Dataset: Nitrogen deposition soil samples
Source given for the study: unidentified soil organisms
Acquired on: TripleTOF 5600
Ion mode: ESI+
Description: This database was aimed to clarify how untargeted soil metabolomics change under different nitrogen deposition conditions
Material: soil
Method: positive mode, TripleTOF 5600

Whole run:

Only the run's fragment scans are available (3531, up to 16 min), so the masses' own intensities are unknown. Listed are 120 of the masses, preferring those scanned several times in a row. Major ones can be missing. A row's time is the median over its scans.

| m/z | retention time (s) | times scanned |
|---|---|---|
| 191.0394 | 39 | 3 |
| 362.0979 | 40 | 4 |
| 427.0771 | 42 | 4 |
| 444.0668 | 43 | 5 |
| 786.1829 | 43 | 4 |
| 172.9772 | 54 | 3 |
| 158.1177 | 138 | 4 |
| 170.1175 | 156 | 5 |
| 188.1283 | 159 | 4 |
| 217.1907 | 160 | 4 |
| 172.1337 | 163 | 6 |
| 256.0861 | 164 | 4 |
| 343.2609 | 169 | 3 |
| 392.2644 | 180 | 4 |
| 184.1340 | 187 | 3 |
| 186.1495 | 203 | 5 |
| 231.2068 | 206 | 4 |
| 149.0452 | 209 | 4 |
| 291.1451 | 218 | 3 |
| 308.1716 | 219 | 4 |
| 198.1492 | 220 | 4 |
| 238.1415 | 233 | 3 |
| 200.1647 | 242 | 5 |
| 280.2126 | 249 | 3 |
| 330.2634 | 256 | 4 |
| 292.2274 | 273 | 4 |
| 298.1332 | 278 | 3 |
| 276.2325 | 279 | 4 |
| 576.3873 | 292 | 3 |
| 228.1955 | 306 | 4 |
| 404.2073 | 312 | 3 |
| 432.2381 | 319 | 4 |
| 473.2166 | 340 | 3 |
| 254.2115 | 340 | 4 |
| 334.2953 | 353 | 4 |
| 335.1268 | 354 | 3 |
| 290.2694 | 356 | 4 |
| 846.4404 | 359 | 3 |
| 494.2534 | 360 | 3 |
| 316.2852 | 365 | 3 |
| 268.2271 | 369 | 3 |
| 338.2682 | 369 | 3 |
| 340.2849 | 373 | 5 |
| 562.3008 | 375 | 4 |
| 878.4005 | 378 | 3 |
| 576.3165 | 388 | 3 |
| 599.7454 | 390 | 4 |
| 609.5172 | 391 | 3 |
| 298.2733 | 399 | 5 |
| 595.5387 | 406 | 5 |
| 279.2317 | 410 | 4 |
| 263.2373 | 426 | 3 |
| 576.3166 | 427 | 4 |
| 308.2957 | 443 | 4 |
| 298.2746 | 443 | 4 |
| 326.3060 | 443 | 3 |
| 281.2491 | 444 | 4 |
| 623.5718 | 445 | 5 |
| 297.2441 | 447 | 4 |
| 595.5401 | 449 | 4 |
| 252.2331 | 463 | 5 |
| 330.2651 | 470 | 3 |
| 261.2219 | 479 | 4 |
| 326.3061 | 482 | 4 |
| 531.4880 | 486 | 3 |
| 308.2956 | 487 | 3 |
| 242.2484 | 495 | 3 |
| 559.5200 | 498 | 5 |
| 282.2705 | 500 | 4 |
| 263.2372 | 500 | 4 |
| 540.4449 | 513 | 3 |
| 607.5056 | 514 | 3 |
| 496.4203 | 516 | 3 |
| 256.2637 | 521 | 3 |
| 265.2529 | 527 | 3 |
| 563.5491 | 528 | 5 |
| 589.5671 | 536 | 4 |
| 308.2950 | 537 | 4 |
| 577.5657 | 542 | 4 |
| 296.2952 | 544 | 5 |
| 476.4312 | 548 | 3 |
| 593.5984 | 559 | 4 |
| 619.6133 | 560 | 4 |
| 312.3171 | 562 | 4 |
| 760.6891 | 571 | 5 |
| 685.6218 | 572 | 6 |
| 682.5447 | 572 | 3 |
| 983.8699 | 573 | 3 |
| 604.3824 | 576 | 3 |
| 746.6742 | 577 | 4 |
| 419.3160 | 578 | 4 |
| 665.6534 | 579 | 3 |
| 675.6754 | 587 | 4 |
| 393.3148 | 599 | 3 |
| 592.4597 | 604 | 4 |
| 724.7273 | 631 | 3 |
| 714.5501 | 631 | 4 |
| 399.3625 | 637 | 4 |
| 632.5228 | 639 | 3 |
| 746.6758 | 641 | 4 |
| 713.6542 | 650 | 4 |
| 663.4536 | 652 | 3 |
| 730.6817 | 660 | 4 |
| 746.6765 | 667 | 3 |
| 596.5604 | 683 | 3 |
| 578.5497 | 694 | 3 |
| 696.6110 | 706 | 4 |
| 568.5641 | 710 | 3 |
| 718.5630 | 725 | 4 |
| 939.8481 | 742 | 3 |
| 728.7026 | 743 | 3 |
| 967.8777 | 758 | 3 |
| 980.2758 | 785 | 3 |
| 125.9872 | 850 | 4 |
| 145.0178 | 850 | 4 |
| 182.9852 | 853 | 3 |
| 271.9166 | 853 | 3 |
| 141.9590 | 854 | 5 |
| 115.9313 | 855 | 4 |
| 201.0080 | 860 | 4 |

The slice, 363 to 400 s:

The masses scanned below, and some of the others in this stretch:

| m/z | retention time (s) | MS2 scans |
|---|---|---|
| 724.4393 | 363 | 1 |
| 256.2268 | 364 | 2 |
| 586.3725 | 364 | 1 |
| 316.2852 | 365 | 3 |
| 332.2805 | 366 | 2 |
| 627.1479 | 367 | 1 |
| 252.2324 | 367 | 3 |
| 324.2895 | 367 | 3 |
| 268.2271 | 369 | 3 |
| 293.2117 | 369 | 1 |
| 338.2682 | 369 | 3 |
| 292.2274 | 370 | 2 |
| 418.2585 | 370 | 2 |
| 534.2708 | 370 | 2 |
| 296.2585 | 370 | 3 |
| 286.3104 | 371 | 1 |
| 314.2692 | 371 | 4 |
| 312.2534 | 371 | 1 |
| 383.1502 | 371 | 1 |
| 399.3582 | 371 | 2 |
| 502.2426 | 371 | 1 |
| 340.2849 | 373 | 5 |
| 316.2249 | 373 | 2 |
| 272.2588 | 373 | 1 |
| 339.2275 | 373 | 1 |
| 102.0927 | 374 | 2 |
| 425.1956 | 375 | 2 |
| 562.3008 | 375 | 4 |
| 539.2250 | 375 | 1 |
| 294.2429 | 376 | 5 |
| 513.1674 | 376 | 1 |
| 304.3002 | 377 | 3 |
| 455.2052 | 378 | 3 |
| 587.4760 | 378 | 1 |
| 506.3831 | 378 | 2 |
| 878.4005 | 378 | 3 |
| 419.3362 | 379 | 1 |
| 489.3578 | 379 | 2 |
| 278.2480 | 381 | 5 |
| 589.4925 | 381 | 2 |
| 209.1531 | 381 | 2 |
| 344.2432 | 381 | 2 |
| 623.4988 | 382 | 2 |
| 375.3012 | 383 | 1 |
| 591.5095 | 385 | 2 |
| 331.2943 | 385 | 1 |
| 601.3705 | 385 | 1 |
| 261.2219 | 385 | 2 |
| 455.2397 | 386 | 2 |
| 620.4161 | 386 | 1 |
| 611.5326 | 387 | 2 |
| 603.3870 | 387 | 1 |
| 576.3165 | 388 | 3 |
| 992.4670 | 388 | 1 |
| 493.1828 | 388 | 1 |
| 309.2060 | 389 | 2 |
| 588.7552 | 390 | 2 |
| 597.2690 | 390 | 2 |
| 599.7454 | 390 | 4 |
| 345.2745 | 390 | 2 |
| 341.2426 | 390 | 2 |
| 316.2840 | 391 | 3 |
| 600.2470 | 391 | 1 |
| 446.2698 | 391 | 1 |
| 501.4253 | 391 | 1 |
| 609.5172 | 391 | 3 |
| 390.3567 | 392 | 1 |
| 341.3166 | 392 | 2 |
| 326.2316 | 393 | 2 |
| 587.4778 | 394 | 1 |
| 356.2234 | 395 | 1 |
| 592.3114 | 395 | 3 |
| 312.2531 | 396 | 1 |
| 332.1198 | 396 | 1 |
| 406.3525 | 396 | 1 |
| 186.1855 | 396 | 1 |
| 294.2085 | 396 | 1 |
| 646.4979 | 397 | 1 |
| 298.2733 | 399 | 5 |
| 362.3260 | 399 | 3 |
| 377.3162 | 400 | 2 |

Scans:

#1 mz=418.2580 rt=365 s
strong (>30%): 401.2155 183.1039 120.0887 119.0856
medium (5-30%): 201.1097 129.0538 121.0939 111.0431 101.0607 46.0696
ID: Fragments with one fitting formula: 119.0856 C9H11+, 101.0607 C5H9O2+. Formula: undetermined. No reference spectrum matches.

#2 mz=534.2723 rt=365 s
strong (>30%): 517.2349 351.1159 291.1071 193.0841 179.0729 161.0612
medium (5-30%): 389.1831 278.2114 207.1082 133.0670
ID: Tentative composition C28H40NO9+. A better scan would help confirm this.

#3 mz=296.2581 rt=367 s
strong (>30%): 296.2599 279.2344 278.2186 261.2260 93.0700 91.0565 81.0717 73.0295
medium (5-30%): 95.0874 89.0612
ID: Tentative composition C18H34NO2+. Much of the strong signal is not assigned to this ion.

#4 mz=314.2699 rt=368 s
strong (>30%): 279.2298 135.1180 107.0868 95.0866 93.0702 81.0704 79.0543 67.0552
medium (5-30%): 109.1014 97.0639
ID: Composition C18H36NO3+; not identified further.
Peaks:
- 67.0552: C5H7+
- 79.0543: C6H7+
- 81.0704: C6H9+
- 93.0702: C7H9+
- 95.0866: C7H11+
- 97.0639: C6H9O+
- 107.0868: C8H11+
- 109.1014: C8H13+
- 135.1180: C10H15+

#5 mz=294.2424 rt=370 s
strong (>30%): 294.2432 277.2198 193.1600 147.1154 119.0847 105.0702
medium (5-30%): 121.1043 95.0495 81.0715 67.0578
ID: Composition C18H32NO2+; not identified further.

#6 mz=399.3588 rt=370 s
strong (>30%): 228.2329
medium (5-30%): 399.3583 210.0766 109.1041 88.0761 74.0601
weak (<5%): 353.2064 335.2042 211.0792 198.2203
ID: Composition C23H47N2O3+; not identified further. A better scan would help confirm this.
Peaks:
- 74.0601: C3H8NO+
- 88.0761: C4H10NO+
- 228.2329: C14H30NO+
- 399.3583: precursor

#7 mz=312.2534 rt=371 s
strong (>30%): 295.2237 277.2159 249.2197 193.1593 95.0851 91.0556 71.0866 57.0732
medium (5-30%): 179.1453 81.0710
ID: Tentatively 8-(5-hexylfuran-2-yl)octanoic acid, CCCCCCc1ccc(CCCCCCCC(=O)O)o1 or a related isomer (C18H30O3, [M+NH4]+).
Peaks:
- 71.0866: C5H11+
- 81.0710: C6H9+
- 91.0556: C7H7+
- 95.0851: C7H11+
- 193.1593: C13H21O+
- 277.2159: C18H29O2+ (H2O + NH3 lost)

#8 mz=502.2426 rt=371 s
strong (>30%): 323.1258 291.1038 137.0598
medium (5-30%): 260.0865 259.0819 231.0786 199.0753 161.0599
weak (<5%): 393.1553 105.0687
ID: Ranked ion formulas (unconfirmed): C25H37NNaO8+ 0.10. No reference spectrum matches.

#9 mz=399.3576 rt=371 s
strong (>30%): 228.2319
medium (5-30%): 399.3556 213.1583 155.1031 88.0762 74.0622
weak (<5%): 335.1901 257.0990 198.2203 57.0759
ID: Composition C23H47N2O3+; not identified further. A better scan would help confirm this.
Peaks:
- 88.0762: C4H10NO+
- 228.2319: C14H30NO+
- 399.3556: precursor

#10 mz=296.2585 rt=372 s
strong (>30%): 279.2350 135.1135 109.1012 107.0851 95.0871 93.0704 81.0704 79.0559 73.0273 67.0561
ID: Composition C18H34NO2+; not identified further. A better scan would help confirm this.

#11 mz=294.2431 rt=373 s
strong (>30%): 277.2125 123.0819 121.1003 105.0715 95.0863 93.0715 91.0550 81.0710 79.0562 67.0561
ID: Composition C18H32NO2+; not identified further.

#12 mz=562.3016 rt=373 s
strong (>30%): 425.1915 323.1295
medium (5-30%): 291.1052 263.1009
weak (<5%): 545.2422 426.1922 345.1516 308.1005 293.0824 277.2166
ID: Tentative composition C30H44NO9+. Much of the strong signal is not assigned to this ion.

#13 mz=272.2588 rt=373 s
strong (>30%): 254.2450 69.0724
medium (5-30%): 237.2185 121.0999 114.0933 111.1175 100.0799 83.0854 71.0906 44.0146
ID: Composition C16H34NO2+; not identified further.

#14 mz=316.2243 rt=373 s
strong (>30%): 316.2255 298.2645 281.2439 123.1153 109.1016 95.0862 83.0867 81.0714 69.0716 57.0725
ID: Composition C18H31NNaO2+; not identified further. This ion alone may not settle the call.
Peaks:
- 81.0714: C6H9+
- 83.0867: C6H11+
- 95.0862: C7H11+
- 109.1016: C8H13+
- 316.2255: precursor

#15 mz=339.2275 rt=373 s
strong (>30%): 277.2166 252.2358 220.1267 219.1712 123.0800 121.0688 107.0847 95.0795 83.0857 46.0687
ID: Fragments with one fitting formula: 83.0857 C6H11+. Formula: undetermined. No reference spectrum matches.

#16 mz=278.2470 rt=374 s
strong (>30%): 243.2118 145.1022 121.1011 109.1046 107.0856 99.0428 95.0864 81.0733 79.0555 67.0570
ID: Fragments with one fitting formula: 121.1011 C9H13+, 107.0856 C8H11+, 95.0864 C7H11+, 79.0555 C6H7+. Formula: undetermined. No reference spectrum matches.

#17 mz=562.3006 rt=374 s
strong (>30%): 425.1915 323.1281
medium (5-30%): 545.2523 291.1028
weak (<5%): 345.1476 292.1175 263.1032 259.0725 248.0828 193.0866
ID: Tentative composition C30H44NO9+. Much of the strong signal is not assigned to this ion.

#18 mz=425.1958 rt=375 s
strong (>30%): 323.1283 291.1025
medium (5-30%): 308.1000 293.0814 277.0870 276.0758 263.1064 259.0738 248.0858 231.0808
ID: Ion C25H29O6+, likely [M+H]+ of C25H28O6; structure open.
Peaks:
- 231.0808: C17H11O+
- 263.1064: C18H15O2+
- 277.0870: C18H13O3+
- 291.1025: C19H15O3+
- 293.0814: C18H13O4+
- 323.1283: C20H19O4+

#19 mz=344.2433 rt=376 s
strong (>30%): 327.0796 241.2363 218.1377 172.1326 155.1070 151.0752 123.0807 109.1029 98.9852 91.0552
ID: Tentative composition C18H34NO5+.

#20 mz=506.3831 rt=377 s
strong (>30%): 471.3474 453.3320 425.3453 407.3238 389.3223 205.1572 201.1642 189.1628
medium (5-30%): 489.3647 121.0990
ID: Ion C30H52NO5+, likely [M+NH4]+ of C30H48O5; structure open.

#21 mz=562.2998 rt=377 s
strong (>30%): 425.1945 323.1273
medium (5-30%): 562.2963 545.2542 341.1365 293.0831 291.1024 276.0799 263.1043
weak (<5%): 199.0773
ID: Tentative composition C30H44NO9+. Much of the strong signal is not assigned to this ion.

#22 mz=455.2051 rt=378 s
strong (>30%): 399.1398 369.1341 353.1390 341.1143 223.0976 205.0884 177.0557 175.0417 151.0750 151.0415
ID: Composition C26H31O7+; not identified further. A better scan would help confirm this.

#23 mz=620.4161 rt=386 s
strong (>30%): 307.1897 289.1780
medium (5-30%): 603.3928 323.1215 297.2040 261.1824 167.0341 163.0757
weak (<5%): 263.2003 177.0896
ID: Tentative composition C35H58NO8+.
Peaks:
- 163.0757: C10H11O2+
- 167.0341: C8H7O4+
- 263.2003: C17H27O2+
- 307.1897: C18H27O4+
- 603.3928: C35H55O8+ (NH3 lost)

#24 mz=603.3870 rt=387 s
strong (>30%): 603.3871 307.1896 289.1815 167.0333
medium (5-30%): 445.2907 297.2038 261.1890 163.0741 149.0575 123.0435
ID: Tentative composition C35H55O8+. This ion alone may not settle the call.
Peaks:
- 123.0435: C7H7O2+
- 167.0333: C8H7O4+
- 289.1815: C18H25O3+
- 307.1896: C18H27O4+
- 603.3871: precursor

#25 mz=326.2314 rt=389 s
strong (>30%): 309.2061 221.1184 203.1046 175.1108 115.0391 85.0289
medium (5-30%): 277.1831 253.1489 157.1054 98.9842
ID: Tentative composition C18H32NO4+. A better scan would help confirm this. Much of the strong signal is not assigned to this ion.

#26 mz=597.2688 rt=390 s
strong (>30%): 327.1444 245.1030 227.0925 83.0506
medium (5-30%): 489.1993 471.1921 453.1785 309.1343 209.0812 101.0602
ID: Fragments with one fitting formula: 83.0506 C5H7O+. Formula: undetermined. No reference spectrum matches.

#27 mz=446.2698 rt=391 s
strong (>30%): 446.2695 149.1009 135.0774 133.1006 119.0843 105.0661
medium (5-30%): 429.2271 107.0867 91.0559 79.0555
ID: Fragments with one fitting formula: 107.0867 C8H11+, 79.0555 C6H7+. Formula: undetermined. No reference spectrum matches.

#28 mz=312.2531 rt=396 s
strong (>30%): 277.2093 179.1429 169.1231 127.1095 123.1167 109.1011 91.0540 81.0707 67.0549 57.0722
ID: Composition C18H34NO3+; not identified further.

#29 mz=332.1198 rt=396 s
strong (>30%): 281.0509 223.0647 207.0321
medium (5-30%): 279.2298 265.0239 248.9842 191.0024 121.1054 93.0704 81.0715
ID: Reads as siloxane background ion.

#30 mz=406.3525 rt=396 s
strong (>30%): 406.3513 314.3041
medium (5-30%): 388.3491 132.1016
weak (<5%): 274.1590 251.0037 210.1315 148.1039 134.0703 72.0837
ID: Ranked ion formulas (unconfirmed): C22H48NO5+ 0.53. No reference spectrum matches.

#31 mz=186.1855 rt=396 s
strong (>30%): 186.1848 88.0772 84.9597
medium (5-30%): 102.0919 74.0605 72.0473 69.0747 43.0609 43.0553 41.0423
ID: Composition C11H24NO+; not identified further.

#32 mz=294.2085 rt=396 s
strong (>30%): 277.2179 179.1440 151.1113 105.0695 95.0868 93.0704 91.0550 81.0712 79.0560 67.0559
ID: Tentative composition C17H28NO3+. A better scan would help confirm this.
Peaks:
- 81.0712: C6H9+
- 91.0550: C7H7+
- 93.0704: C7H9+
- 95.0868: C7H11+
- 105.0695: C8H9+
- 151.1113: C10H15O+
- 179.1440: C12H19O+

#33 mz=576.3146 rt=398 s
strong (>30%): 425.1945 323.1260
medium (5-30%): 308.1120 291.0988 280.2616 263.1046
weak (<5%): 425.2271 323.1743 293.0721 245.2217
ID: Tentative composition C31H46NO9+. Much of the strong signal is not assigned to this ion.

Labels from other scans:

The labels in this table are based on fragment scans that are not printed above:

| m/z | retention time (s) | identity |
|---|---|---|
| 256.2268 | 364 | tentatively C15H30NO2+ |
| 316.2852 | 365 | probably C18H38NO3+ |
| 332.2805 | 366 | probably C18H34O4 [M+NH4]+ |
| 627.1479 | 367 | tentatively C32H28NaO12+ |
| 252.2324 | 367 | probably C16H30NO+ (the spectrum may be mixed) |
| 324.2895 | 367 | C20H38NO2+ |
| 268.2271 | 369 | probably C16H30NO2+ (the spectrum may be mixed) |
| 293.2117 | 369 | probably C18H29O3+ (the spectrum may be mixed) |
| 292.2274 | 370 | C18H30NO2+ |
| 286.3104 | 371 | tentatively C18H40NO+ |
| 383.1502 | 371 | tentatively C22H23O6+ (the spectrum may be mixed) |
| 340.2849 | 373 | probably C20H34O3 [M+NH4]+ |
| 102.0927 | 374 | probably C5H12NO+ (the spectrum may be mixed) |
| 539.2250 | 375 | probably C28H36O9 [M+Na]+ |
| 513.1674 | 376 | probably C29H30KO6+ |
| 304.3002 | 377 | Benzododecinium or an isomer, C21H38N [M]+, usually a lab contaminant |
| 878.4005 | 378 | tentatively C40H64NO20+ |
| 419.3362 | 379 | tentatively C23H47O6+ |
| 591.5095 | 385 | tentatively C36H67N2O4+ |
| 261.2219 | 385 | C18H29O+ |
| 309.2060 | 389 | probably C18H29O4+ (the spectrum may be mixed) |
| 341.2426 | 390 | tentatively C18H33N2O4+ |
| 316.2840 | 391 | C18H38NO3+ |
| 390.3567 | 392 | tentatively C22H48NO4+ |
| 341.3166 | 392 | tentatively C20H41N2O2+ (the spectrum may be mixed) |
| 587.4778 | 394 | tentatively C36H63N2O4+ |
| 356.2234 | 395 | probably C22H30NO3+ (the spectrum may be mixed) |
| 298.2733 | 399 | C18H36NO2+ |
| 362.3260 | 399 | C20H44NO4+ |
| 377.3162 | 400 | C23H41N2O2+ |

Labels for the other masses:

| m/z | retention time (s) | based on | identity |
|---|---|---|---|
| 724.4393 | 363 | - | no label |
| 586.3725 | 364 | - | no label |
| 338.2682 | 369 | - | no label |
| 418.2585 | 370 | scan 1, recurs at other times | no label (perhaps background, or a peak's tail) |
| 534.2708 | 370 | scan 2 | tentatively C28H40NO9+ |
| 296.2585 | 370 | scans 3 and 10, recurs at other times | tentatively C18H34NO2+ (the spectrum may be mixed) (perhaps background, or a peak's tail) |
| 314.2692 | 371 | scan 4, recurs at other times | C18H36NO3+ (perhaps background, or a peak's tail) |
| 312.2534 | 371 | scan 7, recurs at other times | tentatively 8-(5-hexylfuran-2-yl)octanoic acid or an isomer, C18H30O3 [M+NH4]+ (perhaps background, or a peak's tail) |
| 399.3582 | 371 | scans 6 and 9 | probably C23H47N2O3+ |
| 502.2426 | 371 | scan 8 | no label |
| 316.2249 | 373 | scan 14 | probably C18H31NNaO2+ |
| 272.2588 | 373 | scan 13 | probably C16H34NO2+ |
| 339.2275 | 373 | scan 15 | no label |
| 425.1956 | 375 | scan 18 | probably C25H28O6 [M+H]+ |
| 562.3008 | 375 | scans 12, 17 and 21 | tentatively C30H44NO9+ (the spectrum may be mixed) |
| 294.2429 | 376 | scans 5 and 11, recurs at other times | probably C18H32NO2+ (perhaps background, or a peak's tail) |
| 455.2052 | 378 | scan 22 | probably C26H31O7+ |
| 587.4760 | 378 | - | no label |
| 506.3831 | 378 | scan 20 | probably C30H48O5 [M+NH4]+ |
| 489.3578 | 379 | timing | probably [M+H]+ of the molecule that gives 506.3831 (C30H48O5) |
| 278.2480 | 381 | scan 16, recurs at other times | no label (perhaps background, or a peak's tail) |
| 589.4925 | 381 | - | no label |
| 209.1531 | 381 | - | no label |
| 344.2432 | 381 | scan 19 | tentatively C18H34NO5+ |
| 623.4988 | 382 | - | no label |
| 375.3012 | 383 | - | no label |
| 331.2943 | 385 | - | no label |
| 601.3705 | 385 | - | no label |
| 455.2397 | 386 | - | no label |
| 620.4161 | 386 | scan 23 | tentatively C35H58NO8+ |
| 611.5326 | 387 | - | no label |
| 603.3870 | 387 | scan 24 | tentatively C35H55O8+ |
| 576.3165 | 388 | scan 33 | tentatively C31H46NO9+ (the spectrum may be mixed) |
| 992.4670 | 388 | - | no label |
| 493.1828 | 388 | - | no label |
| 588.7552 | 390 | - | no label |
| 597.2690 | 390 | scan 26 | no label |
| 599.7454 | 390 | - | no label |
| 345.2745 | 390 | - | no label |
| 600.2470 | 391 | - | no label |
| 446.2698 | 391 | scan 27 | no label |
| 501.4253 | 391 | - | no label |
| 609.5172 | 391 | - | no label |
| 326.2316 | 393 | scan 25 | tentatively C18H32NO4+ (the spectrum may be mixed) |
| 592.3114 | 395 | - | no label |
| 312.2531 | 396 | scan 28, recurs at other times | probably C18H34NO3+ (perhaps background, or a peak's tail) |
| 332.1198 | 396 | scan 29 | probably a siloxane background ion |
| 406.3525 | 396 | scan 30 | no label |
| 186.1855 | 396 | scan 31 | probably C11H24NO+ |
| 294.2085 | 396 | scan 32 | tentatively C17H28NO3+ |
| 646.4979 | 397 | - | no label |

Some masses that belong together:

- At 378 s, 2 masses probably come from one molecule, C30H48O5: 506.3831 [M+NH4]+ and 489.3578 [M+H]+.